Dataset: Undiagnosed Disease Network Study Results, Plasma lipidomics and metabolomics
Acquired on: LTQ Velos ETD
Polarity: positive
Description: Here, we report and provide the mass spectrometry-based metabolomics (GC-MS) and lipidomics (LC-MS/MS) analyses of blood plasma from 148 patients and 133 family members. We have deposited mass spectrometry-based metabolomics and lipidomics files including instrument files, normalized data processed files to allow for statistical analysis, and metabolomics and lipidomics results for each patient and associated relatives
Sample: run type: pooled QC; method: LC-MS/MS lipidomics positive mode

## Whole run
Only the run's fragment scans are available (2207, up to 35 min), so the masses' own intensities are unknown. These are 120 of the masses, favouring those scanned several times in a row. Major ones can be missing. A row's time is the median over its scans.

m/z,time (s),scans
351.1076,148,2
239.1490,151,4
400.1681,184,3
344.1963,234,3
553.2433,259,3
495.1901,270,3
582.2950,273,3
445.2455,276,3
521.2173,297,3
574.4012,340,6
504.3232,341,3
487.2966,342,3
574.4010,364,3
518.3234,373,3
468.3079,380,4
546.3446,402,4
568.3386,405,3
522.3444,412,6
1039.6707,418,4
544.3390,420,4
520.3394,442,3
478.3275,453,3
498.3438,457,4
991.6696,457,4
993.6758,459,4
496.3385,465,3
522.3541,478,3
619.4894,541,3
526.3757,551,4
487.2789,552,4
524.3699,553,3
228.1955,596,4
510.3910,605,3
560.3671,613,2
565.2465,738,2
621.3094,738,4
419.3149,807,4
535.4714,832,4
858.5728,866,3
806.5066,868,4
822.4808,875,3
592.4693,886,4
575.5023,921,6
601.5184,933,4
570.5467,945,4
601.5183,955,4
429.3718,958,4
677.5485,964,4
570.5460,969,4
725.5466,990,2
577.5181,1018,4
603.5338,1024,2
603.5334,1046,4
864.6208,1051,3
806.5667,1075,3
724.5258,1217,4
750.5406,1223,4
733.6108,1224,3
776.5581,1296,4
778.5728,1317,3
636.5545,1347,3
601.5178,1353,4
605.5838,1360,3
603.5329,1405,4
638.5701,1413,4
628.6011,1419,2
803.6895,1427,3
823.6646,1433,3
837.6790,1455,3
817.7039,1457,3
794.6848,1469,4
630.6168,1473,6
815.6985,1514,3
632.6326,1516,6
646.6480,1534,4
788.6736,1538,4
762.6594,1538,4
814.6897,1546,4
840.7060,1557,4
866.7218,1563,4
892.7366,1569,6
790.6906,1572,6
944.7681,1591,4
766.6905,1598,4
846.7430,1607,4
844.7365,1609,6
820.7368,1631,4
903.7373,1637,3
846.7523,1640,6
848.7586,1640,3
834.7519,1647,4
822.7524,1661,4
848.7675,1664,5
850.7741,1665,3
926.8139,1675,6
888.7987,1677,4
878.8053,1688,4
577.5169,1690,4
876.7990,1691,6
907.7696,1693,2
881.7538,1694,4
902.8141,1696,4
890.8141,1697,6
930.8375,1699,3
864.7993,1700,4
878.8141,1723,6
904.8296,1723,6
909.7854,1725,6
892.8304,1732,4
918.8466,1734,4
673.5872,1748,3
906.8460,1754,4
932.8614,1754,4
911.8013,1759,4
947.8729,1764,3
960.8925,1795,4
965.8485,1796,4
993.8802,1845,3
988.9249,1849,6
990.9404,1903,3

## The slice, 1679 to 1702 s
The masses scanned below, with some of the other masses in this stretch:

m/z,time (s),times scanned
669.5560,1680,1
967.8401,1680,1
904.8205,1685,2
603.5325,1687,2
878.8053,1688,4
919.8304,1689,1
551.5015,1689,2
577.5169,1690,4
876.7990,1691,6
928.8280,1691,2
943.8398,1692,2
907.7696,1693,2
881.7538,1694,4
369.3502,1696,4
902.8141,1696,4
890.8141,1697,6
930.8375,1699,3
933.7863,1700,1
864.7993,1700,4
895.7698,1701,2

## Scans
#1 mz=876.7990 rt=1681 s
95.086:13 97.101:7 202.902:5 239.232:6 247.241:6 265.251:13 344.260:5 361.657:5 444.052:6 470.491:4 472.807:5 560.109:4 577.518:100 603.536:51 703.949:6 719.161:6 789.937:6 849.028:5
[M+NH4]+ of TG 52:2, C55H102O6 (rule-based lipid annotation).
Peak assignments:
- 95.086 C7H11+
- 97.101 C7H13+
- 247.241 C18H31+
- 265.251 C18H33O+
- 470.491 C30H64NO2+
- 577.518 C37H69O4+
- 603.536 C39H71O4+

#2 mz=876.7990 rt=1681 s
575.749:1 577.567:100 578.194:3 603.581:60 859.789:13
The ion is C55H106NO6+. A better scan would help confirm this.

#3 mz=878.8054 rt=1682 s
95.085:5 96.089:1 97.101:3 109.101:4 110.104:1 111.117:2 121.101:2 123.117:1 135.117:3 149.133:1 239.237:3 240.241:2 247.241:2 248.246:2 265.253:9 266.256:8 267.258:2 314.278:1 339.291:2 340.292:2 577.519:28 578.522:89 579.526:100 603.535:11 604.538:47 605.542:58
Best ion formula, uncertain: C55H106NO6+. What was isolated is the M+2 isotope of that ion.

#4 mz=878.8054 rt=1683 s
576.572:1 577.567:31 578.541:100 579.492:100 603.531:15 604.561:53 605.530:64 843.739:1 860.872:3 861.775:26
Best ion formula, uncertain: C55H106NO6+. What was isolated is the M+2 isotope of that ion.

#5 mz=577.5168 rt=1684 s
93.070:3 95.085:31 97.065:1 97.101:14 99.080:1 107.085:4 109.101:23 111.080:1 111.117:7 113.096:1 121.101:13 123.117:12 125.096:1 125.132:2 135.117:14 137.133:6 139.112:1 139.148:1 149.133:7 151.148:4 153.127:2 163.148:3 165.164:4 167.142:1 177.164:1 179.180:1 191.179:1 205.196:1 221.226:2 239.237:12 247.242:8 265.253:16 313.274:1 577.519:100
The ion is C37H69O4+. Estimated probability 1.00. Likely class: Glycerolipids.
Peak assignments:
- 93.070 C7H9+
- 95.085 C7H11+
- 97.101 C7H13+
- 107.085 C8H11+
- 109.101 C8H13+
- 111.080 C7H11O+
- 111.117 C8H15+
- 121.101 C9H13+
- 123.117 C9H15+
- 125.132 C9H17+
- 135.117 C10H15+
- 137.133 C10H17+
- 139.112 C9H15O+
- 149.133 C11H17+
- 151.148 C11H19+
- 153.127 C10H17O+
- 163.148 C12H19+
- 165.164 C12H21+
- 221.226 C16H29+
- 239.237 C16H31O+
- 247.242 C18H31+
- 265.253 C18H33O+
- 313.274 C19H37O3+
- 577.519 C37H69O4+ (precursor)

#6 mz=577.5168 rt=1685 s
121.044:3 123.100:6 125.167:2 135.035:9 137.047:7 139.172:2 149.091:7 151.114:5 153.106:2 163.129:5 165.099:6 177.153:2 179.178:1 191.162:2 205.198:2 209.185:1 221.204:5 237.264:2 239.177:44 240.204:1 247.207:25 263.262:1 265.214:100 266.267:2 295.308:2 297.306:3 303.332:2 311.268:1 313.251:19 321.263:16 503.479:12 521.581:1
Best ion formula, uncertain: C37H69O4+. A better scan would help confirm this.

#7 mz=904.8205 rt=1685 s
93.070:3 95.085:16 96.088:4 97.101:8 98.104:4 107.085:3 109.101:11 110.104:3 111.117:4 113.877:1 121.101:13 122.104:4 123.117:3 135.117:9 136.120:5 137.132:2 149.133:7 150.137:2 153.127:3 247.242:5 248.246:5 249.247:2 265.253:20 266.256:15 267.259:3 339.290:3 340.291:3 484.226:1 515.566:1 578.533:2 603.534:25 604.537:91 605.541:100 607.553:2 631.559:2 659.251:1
The ion is C57H108NO6+. What was isolated is the M+2 isotope of that ion.

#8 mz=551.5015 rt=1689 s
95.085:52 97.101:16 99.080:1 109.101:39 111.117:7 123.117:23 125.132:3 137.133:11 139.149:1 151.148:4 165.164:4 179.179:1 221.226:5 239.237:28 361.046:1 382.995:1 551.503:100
The ion is C35H67O4+. Estimated probability 1.00. Likely class: Glycerolipids.
Peak assignments:
- 95.085 C7H11+
- 97.101 C7H13+
- 109.101 C8H13+
- 111.117 C8H15+
- 123.117 C9H15+
- 125.132 C9H17+
- 137.133 C10H17+
- 151.148 C11H19+
- 165.164 C12H21+
- 221.226 C16H29+
- 239.237 C16H31O+
- 551.503 C35H67O4+ (precursor)

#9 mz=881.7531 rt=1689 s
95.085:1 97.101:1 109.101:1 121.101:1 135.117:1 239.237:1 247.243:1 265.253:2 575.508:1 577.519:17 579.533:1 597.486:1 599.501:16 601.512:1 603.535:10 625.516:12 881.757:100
Appears at about the same time as scan 1, and together they fit one molecule, C55H102O6, as [M+NH4]+ there and [M+Na]+ here. That would make the ion C55H102NaO6+.
Peak assignments:
- 95.085 C7H11+
- 109.101 C8H13+
- 121.101 C9H13+
- 135.117 C10H15+
- 239.237 C16H31O+
- 265.253 C18H33O+
- 577.519 C37H69O4+
- 597.486 C37H66NaO4+
- 603.535 C39H71O4+
- 625.516 C39H70NaO4+
- 881.757 C55H102NaO6+ (precursor)

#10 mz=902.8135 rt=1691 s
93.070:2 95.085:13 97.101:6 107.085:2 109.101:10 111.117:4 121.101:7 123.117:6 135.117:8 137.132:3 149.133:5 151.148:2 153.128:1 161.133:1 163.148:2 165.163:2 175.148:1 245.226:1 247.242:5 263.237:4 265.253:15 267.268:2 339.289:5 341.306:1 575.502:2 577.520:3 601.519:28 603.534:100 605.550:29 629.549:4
Level 3: TG 54:3 | C57H104O6 | [M+NH4]+. Only the total of carbons and double bonds is known.
Peak assignments:
- 95.085 C7H11+
- 97.101 C7H13+
- 109.101 C8H13+
- 121.101 C9H13+
- 123.117 C9H15+
- 135.117 C10H15+
- 149.133 C11H17+
- 247.242 C18H31+
- 263.237 C18H31O+
- 265.253 C18H33O+
- 339.289 C21H39O3+
- 601.519 C39H69O4+
- 603.534 C39H71O4+
- 605.550 C39H73O4+
- 629.549 C41H73O4+

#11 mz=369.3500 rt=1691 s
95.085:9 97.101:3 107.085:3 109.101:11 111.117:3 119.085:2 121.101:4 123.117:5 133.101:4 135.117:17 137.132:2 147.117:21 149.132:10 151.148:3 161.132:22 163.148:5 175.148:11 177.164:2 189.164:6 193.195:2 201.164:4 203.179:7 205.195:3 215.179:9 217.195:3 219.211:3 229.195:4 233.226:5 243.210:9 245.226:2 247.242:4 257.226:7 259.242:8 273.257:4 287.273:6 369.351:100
The ion is C27H45+. Estimated probability 1.00. Likely class: Steroids and steroid derivatives.
Peak assignments:
- 95.085 C7H11+
- 97.101 C7H13+
- 107.085 C8H11+
- 109.101 C8H13+
- 111.117 C8H15+
- 119.085 C9H11+
- 121.101 C9H13+
- 123.117 C9H15+
- 133.101 C10H13+
- 135.117 C10H15+
- 137.132 C10H17+
- 147.117 C11H15+
- 149.132 C11H17+
- 151.148 C11H19+
- 161.132 C12H17+
- 163.148 C12H19+
- 175.148 C13H19+
- 177.164 C13H21+
- 189.164 C14H21+
- 193.195 C14H25+
- 201.164 C15H21+
- 203.179 C15H23+
- 205.195 C15H25+
- 215.179 C16H23+
- 217.195 C16H25+
- 219.211 C16H27+
- 229.195 C17H25+
- 233.226 C17H29+
- 243.210 C18H27+
- 245.226 C18H29+
- 247.242 C18H31+
- 257.226 C19H29+
- 259.242 C19H31+
- 273.257 C20H33+ (C7H12 lost)
- 287.273 C21H35+ (C6H10 lost)
- 369.351 C27H45+ (precursor)

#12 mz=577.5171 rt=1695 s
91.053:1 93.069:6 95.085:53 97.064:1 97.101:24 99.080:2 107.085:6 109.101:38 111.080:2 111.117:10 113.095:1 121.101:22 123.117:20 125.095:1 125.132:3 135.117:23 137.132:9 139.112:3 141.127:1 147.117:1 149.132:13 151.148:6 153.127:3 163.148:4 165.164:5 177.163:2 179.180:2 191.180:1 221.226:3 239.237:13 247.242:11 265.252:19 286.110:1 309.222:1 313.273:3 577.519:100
The ion is C37H69O4+. Estimated probability 1.00.
Peak assignments:
- 93.069 C7H9+
- 95.085 C7H11+
- 97.101 C7H13+
- 99.080 C6H11O+
- 107.085 C8H11+
- 109.101 C8H13+
- 111.117 C8H15+
- 121.101 C9H13+
- 123.117 C9H15+
- 125.132 C9H17+
- 135.117 C10H15+
- 137.132 C10H17+
- 139.112 C9H15O+
- 149.132 C11H17+
- 151.148 C11H19+
- 153.127 C10H17O+
- 163.148 C12H19+
- 165.164 C12H21+
- 177.163 C13H21+
- 221.226 C16H29+
- 239.237 C16H31O+
- 247.242 C18H31+
- 265.252 C18H33O+
- 313.273 C19H37O3+
- 577.519 C37H69O4+ (precursor)

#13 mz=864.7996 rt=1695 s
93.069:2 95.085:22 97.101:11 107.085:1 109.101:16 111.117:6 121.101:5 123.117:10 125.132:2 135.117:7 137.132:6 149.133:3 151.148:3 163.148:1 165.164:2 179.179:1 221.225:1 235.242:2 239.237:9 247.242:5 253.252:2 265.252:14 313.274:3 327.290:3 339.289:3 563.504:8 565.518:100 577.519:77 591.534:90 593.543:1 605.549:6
[M+NH4]+ of TG 51:1, C54H102O6 (rule-based lipid annotation). Sum composition; the individual chains are not resolved.
Peak assignments:
- 95.085 C7H11+
- 97.101 C7H13+
- 109.101 C8H13+
- 111.117 C8H15+
- 121.101 C9H13+
- 123.117 C9H15+
- 135.117 C10H15+
- 137.132 C10H17+
- 239.237 C16H31O+
- 247.242 C18H31+
- 265.252 C18H33O+
- 563.504 C36H67O4+
- 565.518 C36H69O4+
- 577.519 C37H69O4+
- 591.534 C38H71O4+
- 605.549 C39H73O4+

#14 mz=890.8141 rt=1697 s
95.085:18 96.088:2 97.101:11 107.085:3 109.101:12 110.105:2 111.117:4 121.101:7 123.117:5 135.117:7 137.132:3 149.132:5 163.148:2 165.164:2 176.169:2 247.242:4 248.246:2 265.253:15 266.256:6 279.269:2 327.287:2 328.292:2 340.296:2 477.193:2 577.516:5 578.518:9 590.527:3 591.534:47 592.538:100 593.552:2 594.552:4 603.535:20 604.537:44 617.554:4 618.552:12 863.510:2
[M+NH4]+ of TG 53:2, C56H104O6 (rule-based lipid annotation).
Peak assignments:
- 95.085 C7H11+
- 97.101 C7H13+
- 109.101 C8H13+
- 111.117 C8H15+
- 121.101 C9H13+
- 123.117 C9H15+
- 135.117 C10H15+
- 149.132 C11H17+
- 247.242 C18H31+
- 265.253 C18H33O+
- 591.534 C38H71O4+
- 603.535 C39H71O4+

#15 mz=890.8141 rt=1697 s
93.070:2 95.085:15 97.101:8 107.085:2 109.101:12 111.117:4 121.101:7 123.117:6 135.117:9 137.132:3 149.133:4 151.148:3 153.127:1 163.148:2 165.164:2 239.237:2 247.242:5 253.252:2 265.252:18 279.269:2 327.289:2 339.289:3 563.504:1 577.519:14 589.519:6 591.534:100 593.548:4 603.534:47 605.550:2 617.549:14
Level 3: TG 53:2 | C56H104O6 | [M+NH4]+. Only the total of carbons and double bonds is known.
Peak assignments:
- 95.085 C7H11+
- 97.101 C7H13+
- 109.101 C8H13+
- 111.117 C8H15+
- 121.101 C9H13+
- 123.117 C9H15+
- 135.117 C10H15+
- 149.133 C11H17+
- 247.242 C18H31+
- 265.252 C18H33O+
- 577.519 C37H69O4+
- 589.519 C38H69O4+
- 591.534 C38H71O4+
- 603.534 C39H71O4+
- 617.549 C40H73O4+

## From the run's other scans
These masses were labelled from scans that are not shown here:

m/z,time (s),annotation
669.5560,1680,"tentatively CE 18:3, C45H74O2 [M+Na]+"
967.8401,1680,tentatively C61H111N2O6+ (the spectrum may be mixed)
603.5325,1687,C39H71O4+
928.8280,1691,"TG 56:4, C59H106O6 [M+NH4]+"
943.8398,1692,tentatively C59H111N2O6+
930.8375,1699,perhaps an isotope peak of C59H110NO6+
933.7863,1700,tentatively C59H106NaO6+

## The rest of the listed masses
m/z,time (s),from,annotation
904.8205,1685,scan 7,perhaps an isotope peak of C57H108NO6+
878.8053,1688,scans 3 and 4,perhaps an isotope peak of C55H106NO6+
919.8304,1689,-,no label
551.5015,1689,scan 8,C35H67O4+
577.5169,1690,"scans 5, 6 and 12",C37H69O4+
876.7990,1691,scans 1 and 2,"TG 52:2, C55H102O6 [M+NH4]+"
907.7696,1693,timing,probably [M+Na]+ of the molecule that gives 902.8141 (TG 54:3)
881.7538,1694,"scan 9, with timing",probably [M+Na]+ of the molecule that gives 876.7990 (TG 52:2)
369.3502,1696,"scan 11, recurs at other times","C27H45+ (perhaps background, or a peak's tail)"
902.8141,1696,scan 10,"TG 54:3, C57H104O6 [M+NH4]+"
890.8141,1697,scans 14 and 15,"TG 53:2, C56H104O6 [M+NH4]+"
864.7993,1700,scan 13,"TG 51:1, C54H102O6 [M+NH4]+"
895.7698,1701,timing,probably [M+Na]+ of the molecule that gives 890.8141 (TG 53:2)

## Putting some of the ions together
- At 1691 s, 2 masses probably come from one molecule, TG 52:2 (C55H102O6): 876.7990 [M+NH4]+ and 881.7538 [M+Na]+.
- At 1696 s, 2 masses probably come from one molecule, TG 54:3 (C57H104O6): 902.8141 [M+NH4]+ and 907.7696 [M+Na]+.
- At 1697 s, 2 masses probably come from one molecule, TG 53:2 (C56H104O6): 890.8141 [M+NH4]+ and 895.7698 [M+Na]+.